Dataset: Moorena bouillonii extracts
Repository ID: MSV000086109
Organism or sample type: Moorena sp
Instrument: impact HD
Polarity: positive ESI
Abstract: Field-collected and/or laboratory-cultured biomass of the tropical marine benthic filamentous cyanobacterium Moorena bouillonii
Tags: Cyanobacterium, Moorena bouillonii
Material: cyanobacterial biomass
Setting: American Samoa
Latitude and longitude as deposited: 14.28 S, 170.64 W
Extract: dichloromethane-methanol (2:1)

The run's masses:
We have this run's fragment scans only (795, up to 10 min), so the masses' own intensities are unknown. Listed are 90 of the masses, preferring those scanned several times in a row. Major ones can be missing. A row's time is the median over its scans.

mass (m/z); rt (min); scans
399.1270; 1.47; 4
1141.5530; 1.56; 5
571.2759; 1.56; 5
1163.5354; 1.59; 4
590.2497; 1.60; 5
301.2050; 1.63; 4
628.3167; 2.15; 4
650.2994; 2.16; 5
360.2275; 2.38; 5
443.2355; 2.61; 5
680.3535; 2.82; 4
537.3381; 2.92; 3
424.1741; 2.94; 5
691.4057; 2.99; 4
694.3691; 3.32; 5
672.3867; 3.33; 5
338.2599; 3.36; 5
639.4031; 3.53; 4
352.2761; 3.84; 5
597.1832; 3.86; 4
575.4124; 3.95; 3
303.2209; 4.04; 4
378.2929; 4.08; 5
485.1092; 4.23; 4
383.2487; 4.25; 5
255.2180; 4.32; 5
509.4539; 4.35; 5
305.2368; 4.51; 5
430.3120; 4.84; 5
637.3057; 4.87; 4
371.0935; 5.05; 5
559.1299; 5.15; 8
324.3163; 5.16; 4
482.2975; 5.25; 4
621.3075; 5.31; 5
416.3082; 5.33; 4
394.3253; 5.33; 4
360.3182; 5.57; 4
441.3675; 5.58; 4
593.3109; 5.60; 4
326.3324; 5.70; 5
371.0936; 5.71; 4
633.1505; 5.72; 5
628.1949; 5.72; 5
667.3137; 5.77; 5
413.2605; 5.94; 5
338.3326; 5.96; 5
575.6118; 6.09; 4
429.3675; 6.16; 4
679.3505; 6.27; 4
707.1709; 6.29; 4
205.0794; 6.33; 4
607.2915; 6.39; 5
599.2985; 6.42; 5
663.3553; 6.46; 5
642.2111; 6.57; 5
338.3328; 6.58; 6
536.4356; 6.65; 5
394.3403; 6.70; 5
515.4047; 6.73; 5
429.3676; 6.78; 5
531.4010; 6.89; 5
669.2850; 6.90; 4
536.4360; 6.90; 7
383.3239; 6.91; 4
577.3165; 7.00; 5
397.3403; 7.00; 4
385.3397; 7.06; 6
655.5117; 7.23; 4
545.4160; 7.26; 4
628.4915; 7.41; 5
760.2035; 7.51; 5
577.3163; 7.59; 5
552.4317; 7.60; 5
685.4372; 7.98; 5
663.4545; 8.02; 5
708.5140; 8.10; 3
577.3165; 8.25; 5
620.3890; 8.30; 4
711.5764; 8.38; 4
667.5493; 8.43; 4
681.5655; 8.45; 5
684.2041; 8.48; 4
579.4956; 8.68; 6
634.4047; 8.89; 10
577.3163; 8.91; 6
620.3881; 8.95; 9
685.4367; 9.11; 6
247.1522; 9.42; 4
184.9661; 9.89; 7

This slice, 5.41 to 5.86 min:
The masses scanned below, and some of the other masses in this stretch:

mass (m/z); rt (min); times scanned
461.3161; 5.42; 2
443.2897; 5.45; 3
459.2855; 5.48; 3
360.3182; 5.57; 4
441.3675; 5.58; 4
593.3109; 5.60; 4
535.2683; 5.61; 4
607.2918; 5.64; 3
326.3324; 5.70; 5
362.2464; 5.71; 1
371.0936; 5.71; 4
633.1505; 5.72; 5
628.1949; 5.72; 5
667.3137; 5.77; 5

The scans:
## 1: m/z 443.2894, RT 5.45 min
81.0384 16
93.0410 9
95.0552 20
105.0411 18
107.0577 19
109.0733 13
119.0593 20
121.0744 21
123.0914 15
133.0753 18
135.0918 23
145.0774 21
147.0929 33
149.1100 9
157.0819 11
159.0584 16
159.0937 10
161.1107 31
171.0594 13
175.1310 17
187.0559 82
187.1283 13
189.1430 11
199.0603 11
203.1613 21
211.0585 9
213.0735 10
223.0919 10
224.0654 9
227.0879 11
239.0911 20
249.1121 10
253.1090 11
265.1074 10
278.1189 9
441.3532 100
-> Small ions: 135.0918 C8H11N2+, 123.0914 C7H11N2+.

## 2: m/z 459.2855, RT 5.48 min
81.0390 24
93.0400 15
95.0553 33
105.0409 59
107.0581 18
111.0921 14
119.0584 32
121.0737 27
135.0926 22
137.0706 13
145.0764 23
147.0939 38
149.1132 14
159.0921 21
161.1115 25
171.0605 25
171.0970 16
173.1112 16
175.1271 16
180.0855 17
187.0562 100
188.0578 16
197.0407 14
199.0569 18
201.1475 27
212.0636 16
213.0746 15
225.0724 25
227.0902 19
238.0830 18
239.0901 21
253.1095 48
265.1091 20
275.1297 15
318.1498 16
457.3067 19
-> Small ions: 159.0921 C10H11N2+, 145.0764 C9H9N2+, 137.0706 C7H9N2O+, 111.0921 C6H11N2+.

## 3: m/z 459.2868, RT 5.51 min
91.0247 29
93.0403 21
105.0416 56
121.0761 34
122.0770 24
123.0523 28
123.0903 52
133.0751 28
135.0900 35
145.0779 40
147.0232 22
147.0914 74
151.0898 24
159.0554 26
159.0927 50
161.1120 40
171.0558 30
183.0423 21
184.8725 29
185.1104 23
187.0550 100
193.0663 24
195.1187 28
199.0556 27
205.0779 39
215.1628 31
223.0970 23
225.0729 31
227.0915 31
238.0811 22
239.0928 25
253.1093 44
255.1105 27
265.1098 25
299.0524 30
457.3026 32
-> Small ions: 147.0914 C9H11N2+, 121.0761 C7H9N2+.

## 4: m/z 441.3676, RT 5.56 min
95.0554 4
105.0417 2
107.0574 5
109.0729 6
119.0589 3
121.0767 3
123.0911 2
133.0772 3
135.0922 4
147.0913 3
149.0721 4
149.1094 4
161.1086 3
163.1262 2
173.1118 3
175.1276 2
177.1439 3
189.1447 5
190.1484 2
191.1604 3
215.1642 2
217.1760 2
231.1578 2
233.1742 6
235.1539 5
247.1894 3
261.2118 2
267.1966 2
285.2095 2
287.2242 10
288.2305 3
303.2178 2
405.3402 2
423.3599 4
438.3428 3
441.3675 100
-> Small ions: 147.0913 C9H11N2+, 135.0922 C8H11N2+, 123.0911 C7H11N2+.

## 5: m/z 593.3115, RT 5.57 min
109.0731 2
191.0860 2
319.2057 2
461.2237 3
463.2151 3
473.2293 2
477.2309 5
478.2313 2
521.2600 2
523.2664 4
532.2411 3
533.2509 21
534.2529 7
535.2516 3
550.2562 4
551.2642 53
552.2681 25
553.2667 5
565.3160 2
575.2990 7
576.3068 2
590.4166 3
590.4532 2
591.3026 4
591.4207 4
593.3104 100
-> Neutral losses: H2O to 575.2990, C3H6 to 551.2642.

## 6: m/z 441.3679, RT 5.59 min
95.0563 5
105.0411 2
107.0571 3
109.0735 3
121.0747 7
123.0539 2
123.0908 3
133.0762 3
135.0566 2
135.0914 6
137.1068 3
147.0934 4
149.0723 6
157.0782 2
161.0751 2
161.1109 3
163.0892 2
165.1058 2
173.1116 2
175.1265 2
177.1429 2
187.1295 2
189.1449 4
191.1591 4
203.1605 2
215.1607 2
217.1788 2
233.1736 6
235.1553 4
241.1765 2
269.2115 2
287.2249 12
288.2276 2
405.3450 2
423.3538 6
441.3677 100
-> Neutral losses: 2 H2O to 405.3450. Small ions: 137.1068 C8H13N2+, 135.0914 C8H11N2+, 133.0762 C8H9N2+.

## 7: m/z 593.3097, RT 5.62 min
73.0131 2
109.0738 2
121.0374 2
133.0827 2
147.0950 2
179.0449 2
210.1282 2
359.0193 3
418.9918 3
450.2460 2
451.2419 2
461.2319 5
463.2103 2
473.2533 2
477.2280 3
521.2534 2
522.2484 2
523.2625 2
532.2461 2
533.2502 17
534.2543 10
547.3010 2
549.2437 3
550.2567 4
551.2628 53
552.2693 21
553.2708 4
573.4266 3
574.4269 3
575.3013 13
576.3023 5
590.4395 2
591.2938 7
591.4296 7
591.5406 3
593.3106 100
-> Neutral losses: C3H6 to 551.2628.

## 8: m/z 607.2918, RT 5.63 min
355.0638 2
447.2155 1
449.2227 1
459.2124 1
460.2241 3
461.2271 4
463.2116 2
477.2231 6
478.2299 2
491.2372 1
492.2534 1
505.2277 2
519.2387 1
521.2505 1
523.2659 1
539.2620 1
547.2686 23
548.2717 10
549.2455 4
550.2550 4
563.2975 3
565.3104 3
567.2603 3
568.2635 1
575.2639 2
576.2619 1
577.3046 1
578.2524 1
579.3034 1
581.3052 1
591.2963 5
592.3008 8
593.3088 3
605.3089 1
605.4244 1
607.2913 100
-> Tentative composition C36H39N4O5+. This scan alone may not settle the call.

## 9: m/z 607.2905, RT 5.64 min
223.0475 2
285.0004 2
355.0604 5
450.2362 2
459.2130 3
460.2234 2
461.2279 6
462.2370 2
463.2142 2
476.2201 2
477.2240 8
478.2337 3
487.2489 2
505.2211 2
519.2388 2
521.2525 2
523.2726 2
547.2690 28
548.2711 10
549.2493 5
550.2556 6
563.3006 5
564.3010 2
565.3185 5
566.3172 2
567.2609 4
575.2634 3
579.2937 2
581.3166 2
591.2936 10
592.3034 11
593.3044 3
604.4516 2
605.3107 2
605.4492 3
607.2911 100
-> Tentative composition C36H39N4O5+. This scan alone may not settle the call. Confidence 0.54.
Fragment ions: 607.2911 = precursor | 575.2634 = C35H35N4O4+ (CH4O lost) | 567.2609 = C33H35N4O5+ (C3H4 lost) | 563.3006 = C35H39N4O3+ (CO2 lost) | 550.2556 = C33H34N4O4+• | 549.2493 = C33H33N4O4+ (C3H6O lost) | 547.2690 = C34H35N4O3+ (C2H4O2 lost) | 519.2388 = C32H31N4O3+ (C4H8O2 lost) | 478.2337 = C27H32N3O5+ | 477.2240 = C27H31N3O5+• | 462.2370 = C27H32N3O4+ | 460.2234 = C27H30N3O4+

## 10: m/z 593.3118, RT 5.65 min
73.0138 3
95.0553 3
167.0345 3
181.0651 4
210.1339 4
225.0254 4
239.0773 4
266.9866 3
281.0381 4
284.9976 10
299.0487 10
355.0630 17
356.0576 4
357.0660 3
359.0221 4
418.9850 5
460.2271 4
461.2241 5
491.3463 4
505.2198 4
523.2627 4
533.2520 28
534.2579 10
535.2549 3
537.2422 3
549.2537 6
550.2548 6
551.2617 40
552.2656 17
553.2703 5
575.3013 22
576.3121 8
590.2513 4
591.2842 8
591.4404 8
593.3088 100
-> Tentative composition C35H45O8+.

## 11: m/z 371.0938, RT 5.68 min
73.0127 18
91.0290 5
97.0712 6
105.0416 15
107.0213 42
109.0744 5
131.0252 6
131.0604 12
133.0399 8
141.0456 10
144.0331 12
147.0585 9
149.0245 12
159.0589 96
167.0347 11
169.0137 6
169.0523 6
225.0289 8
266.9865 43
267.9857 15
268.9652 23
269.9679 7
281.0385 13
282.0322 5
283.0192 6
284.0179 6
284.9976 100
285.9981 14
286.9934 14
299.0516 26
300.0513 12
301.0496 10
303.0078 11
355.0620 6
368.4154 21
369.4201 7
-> Small ions: 131.0604 C8H7N2+, 91.0290 C5H3N2+.

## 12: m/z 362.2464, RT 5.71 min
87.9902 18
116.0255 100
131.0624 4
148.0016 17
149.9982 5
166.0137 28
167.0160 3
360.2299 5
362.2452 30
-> Tentative formulas, best first: C18H37NO4P+ 0.20.

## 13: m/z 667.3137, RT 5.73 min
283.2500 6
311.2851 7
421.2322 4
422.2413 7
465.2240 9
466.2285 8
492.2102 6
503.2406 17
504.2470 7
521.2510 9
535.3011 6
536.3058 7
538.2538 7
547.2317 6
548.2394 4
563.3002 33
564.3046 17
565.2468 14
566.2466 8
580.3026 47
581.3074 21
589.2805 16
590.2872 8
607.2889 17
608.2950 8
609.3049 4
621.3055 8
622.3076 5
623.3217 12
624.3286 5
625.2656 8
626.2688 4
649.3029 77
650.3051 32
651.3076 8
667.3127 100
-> Tentative composition C38H43N4O7+.

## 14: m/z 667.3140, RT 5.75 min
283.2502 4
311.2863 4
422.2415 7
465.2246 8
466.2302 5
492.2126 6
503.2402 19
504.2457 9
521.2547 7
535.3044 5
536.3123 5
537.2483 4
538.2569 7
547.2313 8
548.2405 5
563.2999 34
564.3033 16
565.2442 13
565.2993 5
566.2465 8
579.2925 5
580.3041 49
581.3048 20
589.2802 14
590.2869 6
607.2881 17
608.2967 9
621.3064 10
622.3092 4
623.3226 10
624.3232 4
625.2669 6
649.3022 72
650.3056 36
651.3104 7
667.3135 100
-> Tentative composition C38H43N4O7+. Confidence 0.55.
Fragment ions: 667.3135 = precursor | 649.3022 = C38H41N4O6+ (H2O lost) | 625.2669 = C35H37N4O7+ (C3H6 lost) | 623.3226 = C37H43N4O5+ (CO2 lost) | 621.3064 = C37H41N4O5+ (CH2O2 lost) | 590.2869 = C33H40N3O7+ (C5H3N lost) | 589.2802 = C36H37N4O4+ (C2H6O3 lost) | 565.2442 = C33H33N4O5+ | 548.2405 = C30H34N3O7+ | 547.2313 = C30H33N3O7+• | 537.2483 = C32H33N4O4+ | 521.2547 = C32H33N4O3+ | 503.2402 = C29H33N3O5+• | 492.2126 = C27H30N3O6+ | 465.2246 = C26H31N3O5+• | 283.2502 = C15H31N4O+

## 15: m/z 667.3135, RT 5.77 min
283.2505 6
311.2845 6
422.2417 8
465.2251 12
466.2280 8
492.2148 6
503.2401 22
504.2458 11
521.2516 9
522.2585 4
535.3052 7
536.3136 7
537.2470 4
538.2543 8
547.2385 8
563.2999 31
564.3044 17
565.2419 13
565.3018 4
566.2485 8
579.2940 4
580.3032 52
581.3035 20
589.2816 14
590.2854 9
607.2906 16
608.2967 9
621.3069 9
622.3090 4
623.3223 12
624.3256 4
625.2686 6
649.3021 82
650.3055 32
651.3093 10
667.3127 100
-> Tentative composition C38H43N4O7+.

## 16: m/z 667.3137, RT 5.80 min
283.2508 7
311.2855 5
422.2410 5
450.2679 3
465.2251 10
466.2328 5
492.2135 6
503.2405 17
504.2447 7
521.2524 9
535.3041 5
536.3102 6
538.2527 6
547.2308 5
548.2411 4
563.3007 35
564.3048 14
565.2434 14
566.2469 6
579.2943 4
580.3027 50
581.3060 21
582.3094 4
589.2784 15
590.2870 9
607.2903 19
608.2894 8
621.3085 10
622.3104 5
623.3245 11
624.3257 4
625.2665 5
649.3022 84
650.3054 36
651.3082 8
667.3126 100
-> Tentative composition C38H43N4O7+. Confidence 0.55.
Fragment ions: 667.3126 = precursor | 649.3022 = C38H41N4O6+ (H2O lost) | 625.2665 = C35H37N4O7+ (C3H6 lost) | 623.3245 = C37H43N4O5+ (CO2 lost) | 621.3085 = C37H41N4O5+ (CH2O2 lost) | 607.2903 = C36H39N4O5+ (C2H4O2 lost) | 590.2870 = C33H40N3O7+ (C5H3N lost) | 589.2784 = C33H39N3O7+• | 565.2434 = C33H33N4O5+ | 538.2527 = C29H36N3O7+ | 521.2524 = C31H37O7+ | 503.2405 = C29H33N3O5+• | 492.2135 = C27H30N3O6+ | 466.2328 = C26H32N3O5+ | 465.2251 = C26H31N3O5+•

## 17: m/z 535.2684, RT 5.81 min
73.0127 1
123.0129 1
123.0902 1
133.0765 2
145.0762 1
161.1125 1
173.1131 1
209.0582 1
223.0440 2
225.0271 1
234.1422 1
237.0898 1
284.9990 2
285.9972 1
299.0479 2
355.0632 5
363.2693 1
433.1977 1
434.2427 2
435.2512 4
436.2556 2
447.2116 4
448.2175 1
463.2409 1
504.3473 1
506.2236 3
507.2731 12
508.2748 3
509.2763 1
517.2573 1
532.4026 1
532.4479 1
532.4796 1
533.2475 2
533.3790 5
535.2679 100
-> Tentative composition C30H40NaO7+. This scan alone may not settle the call.

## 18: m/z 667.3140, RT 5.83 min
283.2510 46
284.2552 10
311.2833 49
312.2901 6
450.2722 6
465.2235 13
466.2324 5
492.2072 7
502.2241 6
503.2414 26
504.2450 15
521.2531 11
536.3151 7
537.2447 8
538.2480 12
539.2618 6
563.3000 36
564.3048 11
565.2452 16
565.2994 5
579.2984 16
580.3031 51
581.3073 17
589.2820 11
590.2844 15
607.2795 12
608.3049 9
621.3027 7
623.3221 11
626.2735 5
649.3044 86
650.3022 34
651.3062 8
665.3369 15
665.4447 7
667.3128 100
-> Tentative composition C38H43N4O7+.

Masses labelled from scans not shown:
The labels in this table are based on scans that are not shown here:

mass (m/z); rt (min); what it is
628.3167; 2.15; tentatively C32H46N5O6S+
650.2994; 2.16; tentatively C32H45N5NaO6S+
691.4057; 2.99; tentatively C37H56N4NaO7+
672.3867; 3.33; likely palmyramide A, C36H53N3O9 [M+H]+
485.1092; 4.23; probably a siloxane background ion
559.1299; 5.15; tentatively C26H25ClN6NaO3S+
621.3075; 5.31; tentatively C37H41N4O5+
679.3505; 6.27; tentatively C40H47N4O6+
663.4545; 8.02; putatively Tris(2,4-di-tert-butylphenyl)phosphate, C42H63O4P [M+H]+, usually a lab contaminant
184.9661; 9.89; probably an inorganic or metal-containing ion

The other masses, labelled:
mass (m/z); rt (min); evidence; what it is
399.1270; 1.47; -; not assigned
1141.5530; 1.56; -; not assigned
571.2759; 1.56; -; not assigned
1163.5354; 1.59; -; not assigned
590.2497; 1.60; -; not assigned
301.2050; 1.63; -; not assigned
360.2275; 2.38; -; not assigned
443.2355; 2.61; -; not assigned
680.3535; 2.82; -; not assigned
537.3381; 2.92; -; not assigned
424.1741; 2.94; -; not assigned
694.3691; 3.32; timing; probably [M+Na]+ of the molecule that gives 672.3867 (likely palmyramide A)
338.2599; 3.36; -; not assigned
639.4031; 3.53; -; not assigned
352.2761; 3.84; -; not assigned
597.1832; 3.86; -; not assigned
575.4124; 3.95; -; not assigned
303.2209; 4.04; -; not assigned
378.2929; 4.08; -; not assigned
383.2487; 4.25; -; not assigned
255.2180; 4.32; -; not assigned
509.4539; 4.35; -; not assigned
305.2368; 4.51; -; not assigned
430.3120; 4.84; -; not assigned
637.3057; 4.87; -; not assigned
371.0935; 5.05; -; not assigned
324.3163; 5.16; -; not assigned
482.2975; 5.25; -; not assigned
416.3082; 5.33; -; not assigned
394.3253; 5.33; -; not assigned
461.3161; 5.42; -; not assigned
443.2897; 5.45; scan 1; not assigned
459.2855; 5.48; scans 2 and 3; not assigned
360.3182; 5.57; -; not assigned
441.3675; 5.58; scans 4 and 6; not assigned
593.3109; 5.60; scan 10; tentatively C35H45O8+
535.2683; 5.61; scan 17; tentatively C30H40NaO7+
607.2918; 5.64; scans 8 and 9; tentatively C36H39N4O5+
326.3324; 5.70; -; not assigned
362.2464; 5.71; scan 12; not assigned
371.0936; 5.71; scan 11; not assigned
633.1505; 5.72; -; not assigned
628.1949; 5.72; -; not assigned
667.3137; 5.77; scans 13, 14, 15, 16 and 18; tentatively C38H43N4O7+
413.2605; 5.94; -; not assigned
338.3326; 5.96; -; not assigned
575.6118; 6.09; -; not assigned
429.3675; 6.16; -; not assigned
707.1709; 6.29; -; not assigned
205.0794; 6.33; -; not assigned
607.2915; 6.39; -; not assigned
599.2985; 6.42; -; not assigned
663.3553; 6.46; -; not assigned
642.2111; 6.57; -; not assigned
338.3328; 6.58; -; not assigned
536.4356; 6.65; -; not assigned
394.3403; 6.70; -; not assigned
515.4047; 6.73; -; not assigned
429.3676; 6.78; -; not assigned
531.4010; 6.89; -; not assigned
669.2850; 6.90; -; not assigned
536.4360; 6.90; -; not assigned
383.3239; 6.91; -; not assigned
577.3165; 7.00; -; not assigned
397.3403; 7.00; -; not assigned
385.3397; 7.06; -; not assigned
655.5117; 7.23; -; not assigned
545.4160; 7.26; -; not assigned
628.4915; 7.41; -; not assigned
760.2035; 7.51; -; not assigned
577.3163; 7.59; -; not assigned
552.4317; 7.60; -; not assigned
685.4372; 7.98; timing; probably [M+Na]+ of the molecule that gives 663.4545 (putatively Tris(2,4-di-tert-butylphenyl)phosphate), usually a lab contaminant
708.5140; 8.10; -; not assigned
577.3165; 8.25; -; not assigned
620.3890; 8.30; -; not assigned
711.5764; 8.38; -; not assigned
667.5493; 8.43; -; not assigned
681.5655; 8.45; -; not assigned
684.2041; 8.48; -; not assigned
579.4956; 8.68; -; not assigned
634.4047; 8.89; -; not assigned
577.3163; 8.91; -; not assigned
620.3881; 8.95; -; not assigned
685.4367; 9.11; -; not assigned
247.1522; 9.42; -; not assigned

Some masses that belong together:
- At 3.33 min, 2 masses probably come from one molecule, likely palmyramide A (C36H53N3O9): 672.3867 [M+H]+ and 694.3691 [M+Na]+.
- At 8.02 min, 2 masses probably come from one molecule, putatively Tris(2,4-di-tert-butylphenyl)phosphate (C42H63O4P), usually a lab contaminant: 663.4545 [M+H]+ and 685.4372 [M+Na]+.